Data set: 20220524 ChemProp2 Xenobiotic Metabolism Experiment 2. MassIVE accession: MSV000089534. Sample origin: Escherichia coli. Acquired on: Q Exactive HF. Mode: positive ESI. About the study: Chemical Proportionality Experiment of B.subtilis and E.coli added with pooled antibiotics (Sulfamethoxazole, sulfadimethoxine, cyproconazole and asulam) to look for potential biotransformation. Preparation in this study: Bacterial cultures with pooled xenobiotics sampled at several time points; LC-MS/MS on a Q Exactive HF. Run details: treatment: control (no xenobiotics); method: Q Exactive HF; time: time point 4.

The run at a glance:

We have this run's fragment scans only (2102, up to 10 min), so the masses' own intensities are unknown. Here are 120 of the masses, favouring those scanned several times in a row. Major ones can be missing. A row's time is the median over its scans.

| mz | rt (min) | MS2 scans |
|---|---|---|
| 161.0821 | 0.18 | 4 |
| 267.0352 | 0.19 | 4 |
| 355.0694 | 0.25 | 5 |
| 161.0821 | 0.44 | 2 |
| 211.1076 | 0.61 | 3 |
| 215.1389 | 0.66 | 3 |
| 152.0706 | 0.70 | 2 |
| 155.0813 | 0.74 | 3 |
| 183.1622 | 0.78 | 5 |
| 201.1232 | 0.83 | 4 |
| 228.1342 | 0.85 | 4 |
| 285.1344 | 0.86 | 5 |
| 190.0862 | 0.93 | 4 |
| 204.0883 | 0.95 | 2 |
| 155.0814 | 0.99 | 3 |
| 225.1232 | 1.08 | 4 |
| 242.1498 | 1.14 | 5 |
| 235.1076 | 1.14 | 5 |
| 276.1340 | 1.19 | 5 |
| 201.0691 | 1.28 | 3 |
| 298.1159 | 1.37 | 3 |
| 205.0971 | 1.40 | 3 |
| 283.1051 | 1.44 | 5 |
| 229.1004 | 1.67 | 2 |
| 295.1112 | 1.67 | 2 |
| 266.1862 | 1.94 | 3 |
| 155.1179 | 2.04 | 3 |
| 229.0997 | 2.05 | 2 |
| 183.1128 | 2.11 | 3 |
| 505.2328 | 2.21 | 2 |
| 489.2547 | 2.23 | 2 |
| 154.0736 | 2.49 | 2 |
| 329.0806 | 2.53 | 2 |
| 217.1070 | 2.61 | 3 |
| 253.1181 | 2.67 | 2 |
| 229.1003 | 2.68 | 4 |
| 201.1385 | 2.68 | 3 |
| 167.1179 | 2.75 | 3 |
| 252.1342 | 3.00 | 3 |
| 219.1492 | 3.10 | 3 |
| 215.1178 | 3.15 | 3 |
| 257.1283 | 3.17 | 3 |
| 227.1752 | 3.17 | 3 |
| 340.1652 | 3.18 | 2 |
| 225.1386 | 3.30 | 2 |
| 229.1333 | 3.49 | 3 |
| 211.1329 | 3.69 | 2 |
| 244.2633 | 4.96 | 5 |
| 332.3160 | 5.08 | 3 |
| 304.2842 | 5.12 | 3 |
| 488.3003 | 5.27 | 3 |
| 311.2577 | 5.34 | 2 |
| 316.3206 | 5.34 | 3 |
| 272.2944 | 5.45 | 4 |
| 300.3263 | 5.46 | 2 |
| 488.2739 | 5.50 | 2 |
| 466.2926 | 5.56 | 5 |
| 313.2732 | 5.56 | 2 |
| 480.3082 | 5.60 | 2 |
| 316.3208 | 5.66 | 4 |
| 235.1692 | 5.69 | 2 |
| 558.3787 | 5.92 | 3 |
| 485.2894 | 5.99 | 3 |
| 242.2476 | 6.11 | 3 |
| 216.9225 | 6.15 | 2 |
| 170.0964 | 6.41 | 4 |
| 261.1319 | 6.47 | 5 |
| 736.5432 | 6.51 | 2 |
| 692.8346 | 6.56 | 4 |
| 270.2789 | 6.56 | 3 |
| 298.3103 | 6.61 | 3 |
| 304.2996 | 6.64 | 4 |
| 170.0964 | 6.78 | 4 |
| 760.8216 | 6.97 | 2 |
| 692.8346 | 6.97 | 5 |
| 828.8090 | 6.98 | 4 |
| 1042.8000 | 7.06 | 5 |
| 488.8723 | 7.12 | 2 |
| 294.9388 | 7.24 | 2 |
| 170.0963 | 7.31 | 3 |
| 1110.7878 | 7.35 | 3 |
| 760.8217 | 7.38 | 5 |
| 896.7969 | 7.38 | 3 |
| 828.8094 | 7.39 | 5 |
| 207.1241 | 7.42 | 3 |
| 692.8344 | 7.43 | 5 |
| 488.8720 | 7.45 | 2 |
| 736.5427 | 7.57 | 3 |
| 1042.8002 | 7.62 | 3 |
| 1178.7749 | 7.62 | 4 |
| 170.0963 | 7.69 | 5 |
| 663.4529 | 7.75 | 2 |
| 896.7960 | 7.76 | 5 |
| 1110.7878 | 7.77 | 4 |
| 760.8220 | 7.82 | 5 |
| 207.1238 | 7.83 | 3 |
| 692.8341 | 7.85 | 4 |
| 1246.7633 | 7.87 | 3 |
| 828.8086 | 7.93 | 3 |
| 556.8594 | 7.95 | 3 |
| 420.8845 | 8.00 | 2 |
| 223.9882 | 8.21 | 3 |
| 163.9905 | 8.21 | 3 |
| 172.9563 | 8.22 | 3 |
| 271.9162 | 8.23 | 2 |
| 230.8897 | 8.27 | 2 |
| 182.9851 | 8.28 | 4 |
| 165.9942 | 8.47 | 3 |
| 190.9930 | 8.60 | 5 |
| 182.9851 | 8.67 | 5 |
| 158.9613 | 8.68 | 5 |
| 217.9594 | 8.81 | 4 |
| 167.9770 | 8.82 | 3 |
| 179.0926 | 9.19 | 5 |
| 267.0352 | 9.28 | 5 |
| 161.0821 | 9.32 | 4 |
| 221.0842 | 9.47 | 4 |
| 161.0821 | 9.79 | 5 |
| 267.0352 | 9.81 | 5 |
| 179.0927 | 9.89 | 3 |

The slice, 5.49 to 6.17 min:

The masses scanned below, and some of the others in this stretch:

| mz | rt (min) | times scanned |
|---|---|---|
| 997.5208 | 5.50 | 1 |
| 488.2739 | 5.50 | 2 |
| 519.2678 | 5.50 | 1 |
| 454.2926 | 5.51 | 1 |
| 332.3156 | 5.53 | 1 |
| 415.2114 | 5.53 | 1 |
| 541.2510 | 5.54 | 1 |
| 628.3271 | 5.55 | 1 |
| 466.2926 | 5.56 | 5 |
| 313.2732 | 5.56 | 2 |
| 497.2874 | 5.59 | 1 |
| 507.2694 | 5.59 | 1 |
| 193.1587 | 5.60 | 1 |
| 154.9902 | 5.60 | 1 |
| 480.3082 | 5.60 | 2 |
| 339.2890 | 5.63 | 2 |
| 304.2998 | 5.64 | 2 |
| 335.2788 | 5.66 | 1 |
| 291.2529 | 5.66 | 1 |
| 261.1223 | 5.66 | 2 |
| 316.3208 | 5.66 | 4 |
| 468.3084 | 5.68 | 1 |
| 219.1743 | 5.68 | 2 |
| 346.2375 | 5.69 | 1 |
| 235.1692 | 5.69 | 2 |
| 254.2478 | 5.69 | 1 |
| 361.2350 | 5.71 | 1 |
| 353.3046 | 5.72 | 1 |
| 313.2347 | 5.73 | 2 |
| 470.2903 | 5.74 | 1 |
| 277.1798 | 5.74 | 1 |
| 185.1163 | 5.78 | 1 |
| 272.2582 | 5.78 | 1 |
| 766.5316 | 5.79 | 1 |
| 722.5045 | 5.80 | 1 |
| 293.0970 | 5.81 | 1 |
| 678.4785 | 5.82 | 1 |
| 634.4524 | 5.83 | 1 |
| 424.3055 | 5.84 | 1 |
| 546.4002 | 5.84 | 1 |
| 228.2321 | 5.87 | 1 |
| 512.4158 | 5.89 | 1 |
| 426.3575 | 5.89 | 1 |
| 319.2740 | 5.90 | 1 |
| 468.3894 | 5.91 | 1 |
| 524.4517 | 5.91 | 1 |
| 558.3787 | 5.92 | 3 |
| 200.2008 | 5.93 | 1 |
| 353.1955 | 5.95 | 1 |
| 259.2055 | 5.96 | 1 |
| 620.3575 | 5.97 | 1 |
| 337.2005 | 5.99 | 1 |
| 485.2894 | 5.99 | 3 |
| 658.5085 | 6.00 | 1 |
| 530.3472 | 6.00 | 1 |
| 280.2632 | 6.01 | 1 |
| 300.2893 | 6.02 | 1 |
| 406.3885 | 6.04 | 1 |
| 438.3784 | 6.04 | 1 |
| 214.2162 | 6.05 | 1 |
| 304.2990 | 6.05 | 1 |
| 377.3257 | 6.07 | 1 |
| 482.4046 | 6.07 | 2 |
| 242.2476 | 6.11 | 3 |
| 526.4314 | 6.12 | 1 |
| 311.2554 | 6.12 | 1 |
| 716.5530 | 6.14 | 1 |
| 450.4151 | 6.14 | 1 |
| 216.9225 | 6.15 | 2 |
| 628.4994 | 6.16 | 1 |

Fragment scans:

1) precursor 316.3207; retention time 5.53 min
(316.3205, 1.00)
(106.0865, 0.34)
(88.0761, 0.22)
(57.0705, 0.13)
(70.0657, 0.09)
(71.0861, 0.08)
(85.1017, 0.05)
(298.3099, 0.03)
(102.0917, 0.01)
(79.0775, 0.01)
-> The ion is C19H42NO2+. Confidence 1.00.
Peak assignments: 57.0705 = C4H9+; 71.0861 = C5H11+; 85.1017 = C6H13+; 298.3099 = C19H40NO+ (loss of H2O); 316.3205 = C19H42NO2+ (precursor)

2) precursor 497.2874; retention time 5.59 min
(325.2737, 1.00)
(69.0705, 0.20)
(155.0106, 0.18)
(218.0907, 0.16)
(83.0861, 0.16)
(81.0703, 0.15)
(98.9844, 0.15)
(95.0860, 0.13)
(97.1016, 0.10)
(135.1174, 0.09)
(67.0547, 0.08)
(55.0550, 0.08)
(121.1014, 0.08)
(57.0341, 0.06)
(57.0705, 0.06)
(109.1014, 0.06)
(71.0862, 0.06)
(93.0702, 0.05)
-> A weak lead: LPG 17:1, C23H45O9P, [M+H]+. Confidence 0.59.
Peak assignments: 55.0550 = C4H7+; 57.0341 = C3H5O+; 57.0705 = C4H9+; 67.0547 = C5H7+; 69.0705 = C5H9+; 71.0862 = C5H11+; 81.0703 = C6H9+; 83.0861 = C6H11+; 93.0702 = C7H9+; 95.0860 = C7H11+; 97.1016 = C7H13+; 98.9844 = H4O4P+; 109.1014 = C8H13+; 121.1014 = C9H13+; 135.1174 = C10H15+; 155.0106 = C3H8O5P+; 325.2737 = C20H37O3+

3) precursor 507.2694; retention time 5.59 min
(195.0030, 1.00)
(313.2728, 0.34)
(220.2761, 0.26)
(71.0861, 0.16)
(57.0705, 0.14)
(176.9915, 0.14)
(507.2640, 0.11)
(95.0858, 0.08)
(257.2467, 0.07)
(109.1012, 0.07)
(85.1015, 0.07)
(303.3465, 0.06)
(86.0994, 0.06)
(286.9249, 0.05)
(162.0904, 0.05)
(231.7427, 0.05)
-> Likely the lipid LPG 16:0 (C22H45O9P, [M+Na]+). Confidence 0.85.
Peak assignments: 57.0705 = C4H9+; 71.0861 = C5H11+; 85.1015 = C6H13+; 95.0858 = C7H11+; 109.1012 = C8H13+; 176.9915 = C3H7NaO5P+; 195.0030 = C3H9NaO6P+; 257.2467 = C16H33O2+; 507.2640 = C22H45NaO9P+ (precursor)

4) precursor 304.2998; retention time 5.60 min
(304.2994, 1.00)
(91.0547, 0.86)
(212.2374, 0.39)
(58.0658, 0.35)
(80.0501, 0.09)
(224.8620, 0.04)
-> Benzododecinium, CCCCCCCCCCCC[N+](C)(C)Cc1ccccc1 or a close isomer (C21H38N, [M]+). Confidence 0.97. Likely class: Benzene and substituted derivatives.
Peak assignments: 58.0658 = C3H8N+; 80.0501 = C5H6N+; 91.0547 = C7H7+; 212.2374 = C14H30N+ (loss of C7H8); 304.2994 = C21H38N+ (precursor)

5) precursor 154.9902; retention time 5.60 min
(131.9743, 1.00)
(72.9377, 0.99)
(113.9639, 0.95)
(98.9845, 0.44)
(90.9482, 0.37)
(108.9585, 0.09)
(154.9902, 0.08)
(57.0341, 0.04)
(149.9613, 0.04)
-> Likely inorganic or metal-containing ion. Confidence 0.80.

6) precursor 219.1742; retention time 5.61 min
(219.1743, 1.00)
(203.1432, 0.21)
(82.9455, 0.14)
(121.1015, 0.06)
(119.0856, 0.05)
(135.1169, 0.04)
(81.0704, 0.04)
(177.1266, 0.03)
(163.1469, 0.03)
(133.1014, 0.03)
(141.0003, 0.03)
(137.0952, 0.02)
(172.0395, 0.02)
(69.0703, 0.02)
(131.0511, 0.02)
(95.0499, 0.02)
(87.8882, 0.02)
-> The ion is C15H23O+. Confidence 1.00.
Peak assignments: 69.0703 = C5H9+; 81.0704 = C6H9+; 95.0499 = C6H7O+; 119.0856 = C9H11+; 121.1015 = C9H13+ (loss of C6H10O); 133.1014 = C10H13+ (loss of C5H10O); 135.1169 = C10H15+ (loss of C5H8O); 137.0952 = C9H13O+ (loss of C6H10); 177.1266 = C12H17O+ (loss of C3H6); 203.1432 = C14H19O+ (loss of CH4); 219.1743 = C15H23O+ (precursor)

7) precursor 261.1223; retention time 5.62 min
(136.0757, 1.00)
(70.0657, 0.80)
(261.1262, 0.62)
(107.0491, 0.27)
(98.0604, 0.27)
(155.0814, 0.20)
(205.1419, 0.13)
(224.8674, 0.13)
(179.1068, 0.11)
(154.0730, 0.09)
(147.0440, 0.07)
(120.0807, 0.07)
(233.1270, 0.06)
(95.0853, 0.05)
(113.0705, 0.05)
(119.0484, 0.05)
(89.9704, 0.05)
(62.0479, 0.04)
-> Level 2: cyclo(tyrosyl-prolyl) | C14H16N2O3 | [M+H]+ | O=C1C(Cc2ccc(O)cc2)N=C(O)C2CCCN12.
Peak assignments: 70.0657 = C4H8N+ pyrrolinium (proline/pyrrolidine immonium); 98.0604 = C5H8NO+; 107.0491 = C7H7O+ hydroxybenzyl; 113.0705 = C5H9N2O+; 119.0484 = C8H7O+; 136.0757 = C8H10NO+ tyrosine immonium; 147.0440 = C9H7O2+; 155.0814 = C7H11N2O2+ (*C1N=C(O)C2CCCN2C1=O); 261.1262 = C14H17N2O3+ (precursor)

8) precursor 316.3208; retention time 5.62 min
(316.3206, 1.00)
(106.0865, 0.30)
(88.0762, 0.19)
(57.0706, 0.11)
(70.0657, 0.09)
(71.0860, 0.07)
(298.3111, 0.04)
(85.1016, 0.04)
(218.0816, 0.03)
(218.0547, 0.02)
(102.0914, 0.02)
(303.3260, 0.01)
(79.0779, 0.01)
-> The ion is C19H42NO2+. Confidence 1.00.
Peak assignments: 57.0706 = C4H9+; 71.0860 = C5H11+; 85.1016 = C6H13+; 298.3111 = C19H40NO+ (loss of H2O); 316.3206 = C19H42NO2+ (precursor)

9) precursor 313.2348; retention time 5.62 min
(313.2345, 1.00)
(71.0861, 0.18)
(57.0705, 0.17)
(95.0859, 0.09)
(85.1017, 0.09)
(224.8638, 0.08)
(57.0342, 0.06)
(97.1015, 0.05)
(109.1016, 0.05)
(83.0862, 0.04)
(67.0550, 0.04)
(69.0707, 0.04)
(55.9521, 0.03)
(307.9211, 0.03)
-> [M+Na]+ of C16H34O4; a weak lead is 2-[2-(2-decoxyethoxy)ethoxy]ethanol, CCCCCCCCCCOCCOCCOCCO or something close to it. Confidence 0.50. Likely class: Organooxygen compounds. This ion alone may not settle the call.
Peak assignments: 57.0342 = C3H5O+; 57.0705 = C4H9+; 67.0550 = C5H7+; 69.0707 = C5H9+; 71.0861 = C5H11+; 83.0862 = C6H11+; 85.1017 = C6H13+; 95.0859 = C7H11+; 97.1015 = C7H13+; 109.1016 = C8H13+; 313.2345 = C16H34NaO4+ (precursor)

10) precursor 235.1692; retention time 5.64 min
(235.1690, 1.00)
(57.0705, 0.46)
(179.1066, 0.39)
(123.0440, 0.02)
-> [M+H]+ of C15H22O2, probably 3,5-Ditert-butyl-4-hydroxybenzaldehyde, CC(C)(C)c1cc(C=O)cc(C(C)(C)C)c1O. Confidence 0.88.
Peak assignments: 57.0705 = C4H9+ (*C(C)(C)C); 179.1066 = C11H15O2+ (*c1cc(C=O)cc(C(C)(C)C)c1O); 235.1690 = C15H23O2+ (precursor)
Structure candidates for C15H22O2 [M+H]+, most likely first: 3,5-Ditert-butyl-4-hydroxybenzaldehyde, CC(C)(C)c1cc(C=O)cc(C(C)(C)C)c1O 88%; 3,5-Di-tert-butylsalicylaldehyde, CC(C)(C)c1cc(C=O)c(O)c(C(C)(C)C)c1 6%; something else 6%

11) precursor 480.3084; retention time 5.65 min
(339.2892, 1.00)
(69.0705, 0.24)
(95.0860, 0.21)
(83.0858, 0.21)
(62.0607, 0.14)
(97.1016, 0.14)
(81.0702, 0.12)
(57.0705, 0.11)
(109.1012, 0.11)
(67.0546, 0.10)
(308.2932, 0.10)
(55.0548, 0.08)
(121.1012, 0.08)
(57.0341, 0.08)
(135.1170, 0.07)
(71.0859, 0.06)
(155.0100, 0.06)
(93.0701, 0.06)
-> lysophosphatidylethanolamine; LPE 18:1; C23H46NO7P; [M+H]+.
Peak assignments: 55.0548 = C4H7+; 57.0341 = C3H5O+; 57.0705 = C4H9+; 62.0607 = C2H8NO+; 67.0546 = C5H7+; 69.0705 = C5H9+; 71.0859 = C5H11+; 81.0702 = C6H9+; 83.0858 = C6H11+; 93.0701 = C7H9+; 95.0860 = C7H11+; 97.1016 = C7H13+; 109.1012 = C8H13+; 121.1012 = C9H13+; 135.1170 = C10H15+; 155.0100 = C3H8O5P+; 339.2892 = C21H39O3+

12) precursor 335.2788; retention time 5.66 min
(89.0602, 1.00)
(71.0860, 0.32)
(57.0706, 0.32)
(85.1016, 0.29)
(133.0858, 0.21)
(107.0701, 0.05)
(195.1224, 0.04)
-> [M+H]+ of C18H38O5; a weak lead is 2-[2-[2-(2-decoxyethoxy)ethoxy]ethoxy]ethanol, CCCCCCCCCCOCCOCCOCCOCCO or something close to it. Confidence 0.70. Likely class: Organooxygen compounds.
Peak assignments: 57.0706 = C4H9+; 71.0860 = C5H11+; 85.1016 = C6H13+; 107.0701 = C4H11O3+; 195.1224 = C8H19O5+

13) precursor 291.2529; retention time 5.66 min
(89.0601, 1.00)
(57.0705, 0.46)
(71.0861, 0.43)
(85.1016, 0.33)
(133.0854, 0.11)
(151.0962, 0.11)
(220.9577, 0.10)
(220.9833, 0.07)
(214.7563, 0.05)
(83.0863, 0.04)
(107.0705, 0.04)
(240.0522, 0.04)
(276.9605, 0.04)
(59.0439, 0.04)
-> Appears at about the same time as scan 9, and together they fit one molecule, C16H34O4, as [M+Na]+ there and [M+H]+ here. [M+H]+ of C16H34O4; a weak lead is 2-[2-(2-decoxyethoxy)ethoxy]ethanol, CCCCCCCCCCOCCOCCOCCO or something close to it. Confidence 0.53. Likely class: Organooxygen compounds.
Peak assignments: 57.0705 = C4H9+; 71.0861 = C5H11+; 83.0863 = C6H11+; 85.1016 = C6H13+; 107.0705 = C4H11O3+; 151.0962 = C6H15O4+

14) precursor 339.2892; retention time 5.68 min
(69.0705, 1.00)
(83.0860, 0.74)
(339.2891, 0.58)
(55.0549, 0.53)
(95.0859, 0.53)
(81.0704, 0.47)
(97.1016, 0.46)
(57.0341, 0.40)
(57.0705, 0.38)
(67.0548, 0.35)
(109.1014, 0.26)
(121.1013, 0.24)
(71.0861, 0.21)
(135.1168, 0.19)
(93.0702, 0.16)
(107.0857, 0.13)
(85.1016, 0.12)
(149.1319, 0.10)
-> The ion is C21H39O3+. Confidence 1.00. Likely class: Glycerolipids.
Peak assignments: 55.0549 = C4H7+; 57.0341 = C3H5O+; 57.0705 = C4H9+; 67.0548 = C5H7+; 69.0705 = C5H9+; 71.0861 = C5H11+; 81.0704 = C6H9+; 83.0860 = C6H11+; 85.1016 = C6H13+; 93.0702 = C7H9+; 95.0859 = C7H11+; 97.1016 = C7H13+; 107.0857 = C8H11+; 109.1014 = C8H13+; 121.1013 = C9H13+; 135.1168 = C10H15+; 149.1319 = C11H17+; 339.2891 = C21H39O3+ (precursor)

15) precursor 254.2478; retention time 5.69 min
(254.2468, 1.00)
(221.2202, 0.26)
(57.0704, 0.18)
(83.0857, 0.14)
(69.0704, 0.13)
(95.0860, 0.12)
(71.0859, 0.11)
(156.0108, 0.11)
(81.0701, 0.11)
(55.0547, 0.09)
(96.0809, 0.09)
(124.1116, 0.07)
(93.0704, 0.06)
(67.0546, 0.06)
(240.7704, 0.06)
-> The ion is C16H32NO+. Confidence 0.94.
Peak assignments: 55.0547 = C4H7+; 57.0704 = C4H9+; 67.0546 = C5H7+; 69.0704 = C5H9+; 71.0859 = C5H11+; 81.0701 = C6H9+; 83.0857 = C6H11+; 93.0704 = C7H9+; 95.0860 = C7H11+; 96.0809 = C6H10N+; 124.1116 = C8H14N+; 254.2468 = C16H32NO+ (precursor)

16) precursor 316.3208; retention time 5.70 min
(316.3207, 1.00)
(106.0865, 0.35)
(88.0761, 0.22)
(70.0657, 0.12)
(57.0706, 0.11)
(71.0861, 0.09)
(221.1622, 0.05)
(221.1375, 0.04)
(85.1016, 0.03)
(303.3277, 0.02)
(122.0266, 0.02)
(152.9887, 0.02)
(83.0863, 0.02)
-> The ion is C19H42NO2+. Confidence 1.00.
Peak assignments: 57.0706 = C4H9+; 71.0861 = C5H11+; 83.0863 = C6H11+; 85.1016 = C6H13+; 316.3207 = C19H42NO2+ (precursor)

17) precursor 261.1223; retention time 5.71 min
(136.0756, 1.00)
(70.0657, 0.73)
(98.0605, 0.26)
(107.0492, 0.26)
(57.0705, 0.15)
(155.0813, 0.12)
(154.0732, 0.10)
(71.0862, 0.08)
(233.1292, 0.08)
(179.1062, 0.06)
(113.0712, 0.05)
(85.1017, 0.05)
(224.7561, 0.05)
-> Putatively cyclo(tyrosyl-prolyl) (C14H16N2O3, [M+H]+): O=C1C(Cc2ccc(O)cc2)N=C(O)C2CCCN12.
Peak assignments: 70.0657 = C4H8N+ pyrrolinium (proline/pyrrolidine immonium); 98.0605 = C5H8NO+; 107.0492 = C7H7O+ hydroxybenzyl; 113.0712 = C5H9N2O+; 136.0756 = C8H10NO+ tyrosine immonium; 155.0813 = C7H11N2O2+ (*C1N=C(O)C2CCCN2C1=O); 233.1292 = C13H17N2O2+ (loss of CO)

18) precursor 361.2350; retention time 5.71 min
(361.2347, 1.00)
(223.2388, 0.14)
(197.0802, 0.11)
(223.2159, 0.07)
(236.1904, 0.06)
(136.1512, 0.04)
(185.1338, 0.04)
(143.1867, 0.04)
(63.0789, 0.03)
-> Ion formula probably C20H34NaO4+. A better scan would help confirm this.

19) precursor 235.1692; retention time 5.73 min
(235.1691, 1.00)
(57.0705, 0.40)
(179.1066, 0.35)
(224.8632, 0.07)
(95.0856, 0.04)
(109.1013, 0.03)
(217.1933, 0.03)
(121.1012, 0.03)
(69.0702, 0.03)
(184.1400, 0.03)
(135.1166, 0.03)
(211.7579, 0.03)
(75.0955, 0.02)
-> [M+H]+ of C15H22O2, probably 3,5-Ditert-butyl-4-hydroxybenzaldehyde, CC(C)(C)c1cc(C=O)cc(C(C)(C)C)c1O. Confidence 0.85.
Peak assignments: 57.0705 = C4H9+ (*C(C)(C)C); 69.0702 = C5H9+; 95.0856 = C7H11+; 109.1013 = C8H13+; 121.1012 = C9H13+; 135.1166 = C10H15+; 179.1066 = C11H15O2+ (*c1cc(C=O)cc(C(C)(C)C)c1O); 235.1691 = C15H23O2+ (precursor)
Structure candidates for C15H22O2 [M+H]+, most likely first: 3,5-Ditert-butyl-4-hydroxybenzaldehyde, CC(C)(C)c1cc(C=O)cc(C(C)(C)C)c1O 85%; 3,5-Di-tert-butylsalicylaldehyde, CC(C)(C)c1cc(C=O)c(O)c(C(C)(C)C)c1 6%; something else 9%

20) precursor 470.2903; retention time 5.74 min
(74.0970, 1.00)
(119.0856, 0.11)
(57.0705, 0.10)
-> Ranked ion formulas (unconfirmed): C28H40NO5+ 0.62. The first would be C28H39NO5 as [M+H]+. Assuming C28H40NO5+: assigned ions: 119.0856 C9H11+, 74.0970 C4H12N+, 57.0705 C4H9+.

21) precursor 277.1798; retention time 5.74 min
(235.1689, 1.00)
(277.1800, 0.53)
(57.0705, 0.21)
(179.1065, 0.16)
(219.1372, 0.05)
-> [M+H]+ of C17H24O3; a weak lead is (2,6-ditert-butyl-4-formylphenyl) acetate, CC(=O)Oc1c(C(C)(C)C)cc(C=O)cc1C(C)(C)C or something close to it. Confidence 0.51.
Peak assignments: 57.0705 = C4H9+; 179.1065 = C11H15O2+ (loss of C6H10O); 219.1372 = C14H19O2+ (loss of C3H6O); 235.1689 = C15H23O2+ (loss of C2H2O); 277.1800 = C17H25O3+ (precursor)
Structure candidates for C17H24O3 [M+H]+, most likely first: (2,6-ditert-butyl-4-formylphenyl) acetate, CC(=O)Oc1c(C(C)(C)C)cc(C=O)cc1C(C)(C)C 31%; (2,4-ditert-butyl-6-formylphenyl) acetate, CC(=O)Oc1c(C=O)cc(C(C)(C)C)cc1C(C)(C)C 5%; (3,6-ditert-butyl-2-formylphenyl) acetate, CC(=O)Oc1c(C(C)(C)C)ccc(C(C)(C)C)c1C=O 3%; CC(=O)OC=C1C=C(C(C)(C)C)C(=O)C(C(C)(C)C)=C1 3%; something else 58%

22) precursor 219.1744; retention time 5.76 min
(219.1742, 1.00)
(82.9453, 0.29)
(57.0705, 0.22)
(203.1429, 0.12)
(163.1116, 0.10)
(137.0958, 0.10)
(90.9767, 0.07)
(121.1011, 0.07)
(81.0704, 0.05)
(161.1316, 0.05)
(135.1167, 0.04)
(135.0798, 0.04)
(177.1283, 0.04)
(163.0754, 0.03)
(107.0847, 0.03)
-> The ion is C15H23O+. Confidence 0.98.
Peak assignments: 57.0705 = C4H9+; 81.0704 = C6H9+; 107.0847 = C8H11+; 121.1011 = C9H13+ (loss of C6H10O); 135.0798 = C9H11O+ (loss of C6H12); 135.1167 = C10H15+ (loss of C5H8O); 137.0958 = C9H13O+ (loss of C6H10); 161.1316 = C12H17+ (loss of C3H6O); 163.1116 = C11H15O+ (loss of C4H8); 177.1283 = C12H17O+ (loss of C3H6); 203.1429 = C14H19O+ (loss of CH4); 219.1742 = C15H23O+ (precursor)

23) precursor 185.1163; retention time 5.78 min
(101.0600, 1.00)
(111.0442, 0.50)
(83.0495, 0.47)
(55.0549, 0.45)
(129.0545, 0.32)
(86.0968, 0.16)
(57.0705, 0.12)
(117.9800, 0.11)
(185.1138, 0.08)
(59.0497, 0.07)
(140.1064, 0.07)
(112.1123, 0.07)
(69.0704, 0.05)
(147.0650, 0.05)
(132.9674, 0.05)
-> Mass differences fit C4H8 to 129.0545. Small ions: 129.0545 C6H9O3+, 112.1123 C7H14N+, 111.0442 C6H7O2+, 101.0600 C5H9O2+, 83.0495 C5H7O+.

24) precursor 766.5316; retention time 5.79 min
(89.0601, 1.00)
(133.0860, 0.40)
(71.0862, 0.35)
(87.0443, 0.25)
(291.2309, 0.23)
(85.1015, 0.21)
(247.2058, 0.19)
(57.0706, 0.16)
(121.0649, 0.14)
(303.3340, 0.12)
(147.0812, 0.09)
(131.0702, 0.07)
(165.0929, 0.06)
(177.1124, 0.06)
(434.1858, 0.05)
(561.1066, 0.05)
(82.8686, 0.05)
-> [M+NH4]+ of C39H72O13; a weak lead is CCCCCCCCCc1ccc(OCCOCCOCCOCCOCCOCCOCCOCCOCCOCCOCCOCCO)cc1 or something close to it. Confidence 0.53. Likely class: Phenol ethers.
Peak assignments: 57.0706 = C4H9+; 71.0862 = C5H11+; 85.1015 = C6H13+; 87.0443 = C4H7O2+; 89.0601 = C4H9O2+; 121.0649 = C8H9O+; 131.0702 = C6H11O3+; 133.0860 = C6H13O3+; 147.0812 = C10H11O+; 177.1124 = C8H17O4+; 247.2058 = C17H27O+; 434.1858 = C15H32NO13+
Structure candidates for C39H72O13 [M+NH4]+, most likely first: CCCCCCCCCc1ccc(OCCOCCOCCOCCOCCOCCOCCOCCOCCOCCOCCOCCO)cc1 34%; CCCCCCC(C)(C)c1ccc(OCCOCCOCCOCCOCCOCCOCCOCCOCCOCCOCCOCCO)cc1 10%; CCC(C)CCC(CC)c1ccc(OCCOCCOCCOCCOCCOCCOCCOCCOCCOCCOCCOCCO)cc1 6%; CCCCC(CCCC)c1ccc(OCCOCCOCCOCCOCCOCCOCCOCCOCCOCCOCCOCCO)cc1 3%; something else 47%

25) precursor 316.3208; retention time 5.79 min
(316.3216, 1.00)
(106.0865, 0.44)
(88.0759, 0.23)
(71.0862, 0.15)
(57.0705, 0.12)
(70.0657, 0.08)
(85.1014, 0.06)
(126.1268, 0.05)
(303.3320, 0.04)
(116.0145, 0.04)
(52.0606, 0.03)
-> The ion is C19H42NO2+. Confidence 1.00.
Peak assignments: 57.0705 = C4H9+; 71.0862 = C5H11+; 85.1014 = C6H13+; 316.3216 = C19H42NO2+ (precursor)

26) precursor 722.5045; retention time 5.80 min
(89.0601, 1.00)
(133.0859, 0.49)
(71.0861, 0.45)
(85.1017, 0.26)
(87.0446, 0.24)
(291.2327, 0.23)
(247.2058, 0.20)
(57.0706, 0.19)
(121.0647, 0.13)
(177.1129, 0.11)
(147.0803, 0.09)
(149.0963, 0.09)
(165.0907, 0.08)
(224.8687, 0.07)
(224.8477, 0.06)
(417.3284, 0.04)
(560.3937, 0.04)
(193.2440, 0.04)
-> [M+NH4]+ of C37H68O12; a weak lead is CCCCCCCCCc1ccc(OCCOCCOCCOCCOCCOCCOCCOCCOCCOCCOCCO)cc1 or something close to it. Confidence 0.52. Likely class: Phenol ethers.
Peak assignments: 57.0706 = C4H9+; 71.0861 = C5H11+; 85.1017 = C6H13+; 87.0446 = C4H7O2+; 89.0601 = C4H9O2+; 121.0647 = C8H9O+; 133.0859 = C6H13O3+; 147.0803 = C10H11O+; 149.0963 = C10H13O+; 165.0907 = C10H13O2+; 177.1129 = C8H17O4+; 247.2058 = C17H27O+; 291.2327 = C19H31O2+
Structure candidates for C37H68O12 [M+NH4]+, most likely first: CCCCCCCCCc1ccc(OCCOCCOCCOCCOCCOCCOCCOCCOCCOCCOCCO)cc1 37%; CCCCCCC(C)(C)c1ccc(OCCOCCOCCOCCOCCOCCOCCOCCOCCOCCOCCO)cc1 11%; CCC(C)CCC(CC)c1ccc(OCCOCCOCCOCCOCCOCCOCCOCCOCCOCCOCCO)cc1 6%; something else 46%

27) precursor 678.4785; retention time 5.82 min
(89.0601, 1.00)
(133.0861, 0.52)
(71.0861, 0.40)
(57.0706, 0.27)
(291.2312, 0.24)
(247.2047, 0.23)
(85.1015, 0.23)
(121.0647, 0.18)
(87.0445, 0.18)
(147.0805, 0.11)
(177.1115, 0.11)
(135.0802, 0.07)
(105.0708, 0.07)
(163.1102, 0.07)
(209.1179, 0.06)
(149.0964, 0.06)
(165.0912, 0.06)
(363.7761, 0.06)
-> Ion C35H68NO11+, likely [M+NH4]+ of C35H64O11; structure open. Confidence 0.99. Likely class: Phenol ethers.
Peak assignments: 57.0706 = C4H9+; 71.0861 = C5H11+; 85.1015 = C6H13+; 87.0445 = C4H7O2+; 89.0601 = C4H9O2+; 105.0708 = C8H9+; 121.0647 = C8H9O+; 133.0861 = C6H13O3+; 135.0802 = C9H11O+; 147.0805 = C10H11O+; 149.0964 = C10H13O+; 165.0912 = C10H13O2+; 177.1115 = C8H17O4+; 209.1179 = C12H17O3+; 291.2312 = C19H31O2+
Structure candidates for C35H64O11 [M+NH4]+, most likely first: CCCCCCCCCc1ccc(OCCOCCOCCOCCOCCOCCOCCOCCOCCOCCO)cc1 29%; CCCCCCC(C)(C)c1ccc(OCCOCCOCCOCCOCCOCCOCCOCCOCCOCCO)cc1 14%; CC(C)C(C)CC(C)(C)c1ccc(OCCOCCOCCOCCOCCOCCOCCOCCOCCOCCO)cc1 6%; CC(C)CCCCCCc1ccc(OCCOCCOCCOCCOCCOCCOCCOCCOCCOCCO)cc1 3%; something else 48%

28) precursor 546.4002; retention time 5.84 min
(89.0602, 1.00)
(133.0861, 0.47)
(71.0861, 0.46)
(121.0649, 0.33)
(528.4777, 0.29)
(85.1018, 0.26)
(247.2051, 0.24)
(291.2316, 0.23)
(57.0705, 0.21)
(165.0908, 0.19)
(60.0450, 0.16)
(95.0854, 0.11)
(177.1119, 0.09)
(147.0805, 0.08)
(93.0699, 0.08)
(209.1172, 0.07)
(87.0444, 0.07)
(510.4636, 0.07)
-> [M+NH4]+ of C29H52O8; best candidate, uncertain: CCCCCCCCCc1ccc(OCCOCCOCCOCCOCCOCCOCCO)cc1. Confidence 0.52. Likely class: Phenol ethers.
Peak assignments: 57.0705 = C4H9+; 71.0861 = C5H11+; 85.1018 = C6H13+; 87.0444 = C4H7O2+; 93.0699 = C7H9+; 95.0854 = C7H11+; 121.0649 = C8H9O+; 147.0805 = C10H11O+; 165.0908 = C10H13O2+; 209.1172 = C12H17O3+; 247.2051 = C17H27O+; 291.2316 = C19H31O2+
Structure candidates for C29H52O8 [M+NH4]+, most likely first: CCCCCCCCCc1ccc(OCCOCCOCCOCCOCCOCCOCCO)cc1 52%; CCCCCCC(C)(C)c1ccc(OCCOCCOCCOCCOCCOCCOCCO)cc1 9%; CCC(C)CCC(CC)c1ccc(OCCOCCOCCOCCOCCOCCOCCO)cc1 4%; something else 35%

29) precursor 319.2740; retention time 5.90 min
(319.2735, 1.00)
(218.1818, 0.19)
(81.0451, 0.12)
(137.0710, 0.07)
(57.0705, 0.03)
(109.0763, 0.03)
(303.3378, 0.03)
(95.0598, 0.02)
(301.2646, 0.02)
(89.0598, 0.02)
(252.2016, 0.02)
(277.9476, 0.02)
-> Ion formula probably C20H35N2O+. Confidence 0.85.
Peak assignments: 57.0705 = C4H9+; 81.0451 = C4H5N2+; 95.0598 = C5H7N2+; 109.0763 = C6H9N2+; 137.0710 = C7H9N2O+; 301.2646 = C20H33N2+ (loss of H2O); 319.2735 = C20H35N2O+ (precursor)
Structure candidates for C20H34N2O [M+H]+, most likely first: 1-pyrimidin-4-ylhexadecan-1-one, CCCCCCCCCCCCCCCC(=O)c1ccncn1 15%; N-pyridin-4-ylpentadecanamide, CCCCCCCCCCCCCCC(=O)Nc1ccncc1 6%; N-(3-aminophenyl)tetradecanamide, CCCCCCCCCCCCCC(=O)Nc1cccc(N)c1 4%; something else 75%

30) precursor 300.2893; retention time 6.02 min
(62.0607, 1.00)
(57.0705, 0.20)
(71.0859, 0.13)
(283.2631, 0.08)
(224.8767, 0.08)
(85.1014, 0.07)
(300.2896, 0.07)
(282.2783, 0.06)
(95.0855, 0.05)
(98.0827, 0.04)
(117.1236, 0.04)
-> Likely Palmitoylethanolamide, CCCCCCCCCCCCCCCC(=O)NCCO or a close isomer (C18H37NO2, [M+H]+). Confidence 0.87.
Peak assignments: 57.0705 = C4H9+; 62.0607 = C2H8NO+; 71.0859 = C5H11+; 85.1014 = C6H13+; 95.0855 = C7H11+; 283.2631 = C18H35O2+ (loss of NH3); 300.2896 = C18H38NO2+ (precursor)

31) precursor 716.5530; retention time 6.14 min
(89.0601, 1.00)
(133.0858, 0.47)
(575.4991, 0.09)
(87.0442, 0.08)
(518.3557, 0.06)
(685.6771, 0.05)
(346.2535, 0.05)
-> [M+NH4]+ of C36H74O12; a weak lead is CCCCCCCCCCCCCCOCCOCCOCCOCCOCCOCCOCCOCCOCCOCCOCCO or something close to it. Confidence 0.60. Likely class: Organooxygen compounds.
Peak assignments: 87.0442 = C4H7O2+; 89.0601 = C4H9O2+; 133.0858 = C6H13O3+; 346.2535 = C25H32N+

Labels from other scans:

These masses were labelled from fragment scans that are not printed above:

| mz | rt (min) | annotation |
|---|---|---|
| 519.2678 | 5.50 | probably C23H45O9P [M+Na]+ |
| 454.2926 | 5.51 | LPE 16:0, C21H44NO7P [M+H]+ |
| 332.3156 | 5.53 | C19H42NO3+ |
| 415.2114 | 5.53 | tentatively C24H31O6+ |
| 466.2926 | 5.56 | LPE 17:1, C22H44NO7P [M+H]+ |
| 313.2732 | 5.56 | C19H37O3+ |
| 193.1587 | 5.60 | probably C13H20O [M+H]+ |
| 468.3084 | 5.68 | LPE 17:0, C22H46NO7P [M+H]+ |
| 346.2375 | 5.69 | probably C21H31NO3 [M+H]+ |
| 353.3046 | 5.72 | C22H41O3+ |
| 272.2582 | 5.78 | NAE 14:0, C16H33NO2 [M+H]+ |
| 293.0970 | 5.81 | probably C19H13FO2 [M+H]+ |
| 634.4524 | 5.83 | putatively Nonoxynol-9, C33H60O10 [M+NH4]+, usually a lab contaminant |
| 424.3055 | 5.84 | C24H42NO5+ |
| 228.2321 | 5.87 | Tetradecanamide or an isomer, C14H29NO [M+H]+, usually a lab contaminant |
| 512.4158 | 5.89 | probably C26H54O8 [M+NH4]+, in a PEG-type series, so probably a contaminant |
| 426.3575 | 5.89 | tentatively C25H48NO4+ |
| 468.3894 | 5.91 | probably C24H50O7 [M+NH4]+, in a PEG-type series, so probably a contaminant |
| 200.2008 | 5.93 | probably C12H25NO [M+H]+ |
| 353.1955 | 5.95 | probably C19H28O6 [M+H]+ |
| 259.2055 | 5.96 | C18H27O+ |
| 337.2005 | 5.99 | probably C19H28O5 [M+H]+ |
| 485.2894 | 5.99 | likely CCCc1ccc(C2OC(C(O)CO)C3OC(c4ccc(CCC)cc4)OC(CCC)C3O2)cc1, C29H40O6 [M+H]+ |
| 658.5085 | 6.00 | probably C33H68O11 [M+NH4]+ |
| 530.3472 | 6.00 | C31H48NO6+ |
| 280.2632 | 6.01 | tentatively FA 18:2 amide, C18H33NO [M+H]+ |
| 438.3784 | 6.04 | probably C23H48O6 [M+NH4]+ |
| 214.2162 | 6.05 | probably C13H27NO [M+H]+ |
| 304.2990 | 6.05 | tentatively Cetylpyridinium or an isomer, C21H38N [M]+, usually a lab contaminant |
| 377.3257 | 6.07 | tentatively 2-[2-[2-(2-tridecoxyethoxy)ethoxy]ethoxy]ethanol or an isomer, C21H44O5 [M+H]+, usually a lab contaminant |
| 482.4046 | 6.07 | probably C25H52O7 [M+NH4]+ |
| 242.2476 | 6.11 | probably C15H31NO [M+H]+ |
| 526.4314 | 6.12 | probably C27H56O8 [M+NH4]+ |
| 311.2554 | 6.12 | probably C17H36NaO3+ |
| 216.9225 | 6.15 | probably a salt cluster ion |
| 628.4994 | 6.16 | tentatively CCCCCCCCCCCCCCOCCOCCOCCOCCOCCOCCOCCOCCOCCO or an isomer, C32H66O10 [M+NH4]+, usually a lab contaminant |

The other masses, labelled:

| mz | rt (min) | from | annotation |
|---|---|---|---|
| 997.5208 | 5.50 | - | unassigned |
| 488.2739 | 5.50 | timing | probably [M+Na]+ of the molecule that gives 466.2926 (LPE 17:1) |
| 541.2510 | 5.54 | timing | probably [M+2Na-H]+ of the molecule that gives 497.2874 (tentatively LPG 17:1) |
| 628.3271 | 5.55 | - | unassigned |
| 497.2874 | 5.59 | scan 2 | tentatively LPG 17:1, C23H45O9P [M+H]+ |
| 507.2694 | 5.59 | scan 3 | likely LPG 16:0, C22H45O9P [M+Na]+ |
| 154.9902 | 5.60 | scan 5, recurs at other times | probably an inorganic or metal-containing ion (perhaps background, or a peak's tail) |
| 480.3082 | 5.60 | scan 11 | LPE 18:1, C23H46NO7P [M+H]+ |
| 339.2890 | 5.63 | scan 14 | C21H39O3+ |
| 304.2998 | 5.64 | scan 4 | Benzododecinium or an isomer, C21H38N [M]+, usually a lab contaminant |
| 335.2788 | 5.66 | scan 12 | tentatively 2-[2-[2-(2-decoxyethoxy)ethoxy]ethoxy]ethanol or an isomer, C18H38O5 [M+H]+, usually a lab contaminant |
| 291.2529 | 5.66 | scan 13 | tentatively 2-[2-(2-decoxyethoxy)ethoxy]ethanol or an isomer, C16H34O4 [M+H]+, usually a lab contaminant |
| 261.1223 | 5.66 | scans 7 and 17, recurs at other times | putatively cyclo(tyrosyl-prolyl), C14H16N2O3 [M+H]+ (perhaps background, or a peak's tail) |
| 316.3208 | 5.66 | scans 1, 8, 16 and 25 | C19H42NO2+ |
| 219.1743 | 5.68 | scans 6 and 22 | C15H23O+ |
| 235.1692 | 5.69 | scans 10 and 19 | likely 3,5-Ditert-butyl-4-hydroxybenzaldehyde, C15H22O2 [M+H]+, usually a lab contaminant |
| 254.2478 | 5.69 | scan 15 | C16H32NO+ |
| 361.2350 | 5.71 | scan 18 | tentatively C20H34NaO4+ |
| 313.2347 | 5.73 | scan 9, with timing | probably [M+Na]+ of the molecule that gives 291.2529 (tentatively 2-[2-(2-decoxyethoxy)ethoxy]ethanol or an isomer), usually a lab contaminant |
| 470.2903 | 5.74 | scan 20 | unassigned |
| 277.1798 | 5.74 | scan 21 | tentatively (2,6-ditert-butyl-4-formylphenyl) acetate or an isomer, C17H24O3 [M+H]+, usually a lab contaminant |
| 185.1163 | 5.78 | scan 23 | unassigned |
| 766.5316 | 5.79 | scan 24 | tentatively CCCCCCCCCc1ccc(OCCOCCOCCOCCOCCOCCOCCOCCOCCOCCOCCOCCO)cc1 or an isomer, C39H72O13 [M+NH4]+, usually a lab contaminant |
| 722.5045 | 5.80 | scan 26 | tentatively CCCCCCCCCc1ccc(OCCOCCOCCOCCOCCOCCOCCOCCOCCOCCOCCO)cc1 or an isomer, C37H68O12 [M+NH4]+, usually a lab contaminant |
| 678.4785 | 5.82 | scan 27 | probably C35H64O11 [M+NH4]+, in a PEG-type series, so probably a contaminant |
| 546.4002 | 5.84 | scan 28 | tentatively CCCCCCCCCc1ccc(OCCOCCOCCOCCOCCOCCOCCO)cc1, C29H52O8 [M+NH4]+, usually a lab contaminant |
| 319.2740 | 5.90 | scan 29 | tentatively C20H35N2O+ |
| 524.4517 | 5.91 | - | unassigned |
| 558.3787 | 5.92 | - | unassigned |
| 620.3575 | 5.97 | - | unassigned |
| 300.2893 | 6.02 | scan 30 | likely Palmitoylethanolamide or an isomer, C18H37NO2 [M+H]+ |
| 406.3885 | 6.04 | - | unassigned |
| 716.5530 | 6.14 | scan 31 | tentatively CCCCCCCCCCCCCCOCCOCCOCCOCCOCCOCCOCCOCCOCCOCCOCCO or an isomer, C36H74O12 [M+NH4]+, usually a lab contaminant |
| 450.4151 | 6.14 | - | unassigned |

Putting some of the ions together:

- At 5.56 min, 2 masses probably come from one molecule, LPE 17:1 (C22H44NO7P): 466.2926 [M+H]+ and 488.2739 [M+Na]+.
- At 5.59 min, 2 masses probably come from one molecule, tentatively LPG 17:1 (C23H45O9P): 497.2874 [M+H]+ and 541.2510 [M+2Na-H]+.
- At 5.66 min, 2 masses probably come from one molecule, tentatively 2-[2-(2-decoxyethoxy)ethoxy]ethanol or an isomer (C16H34O4), usually a lab contaminant: 291.2529 [M+H]+ and 313.2347 [M+Na]+.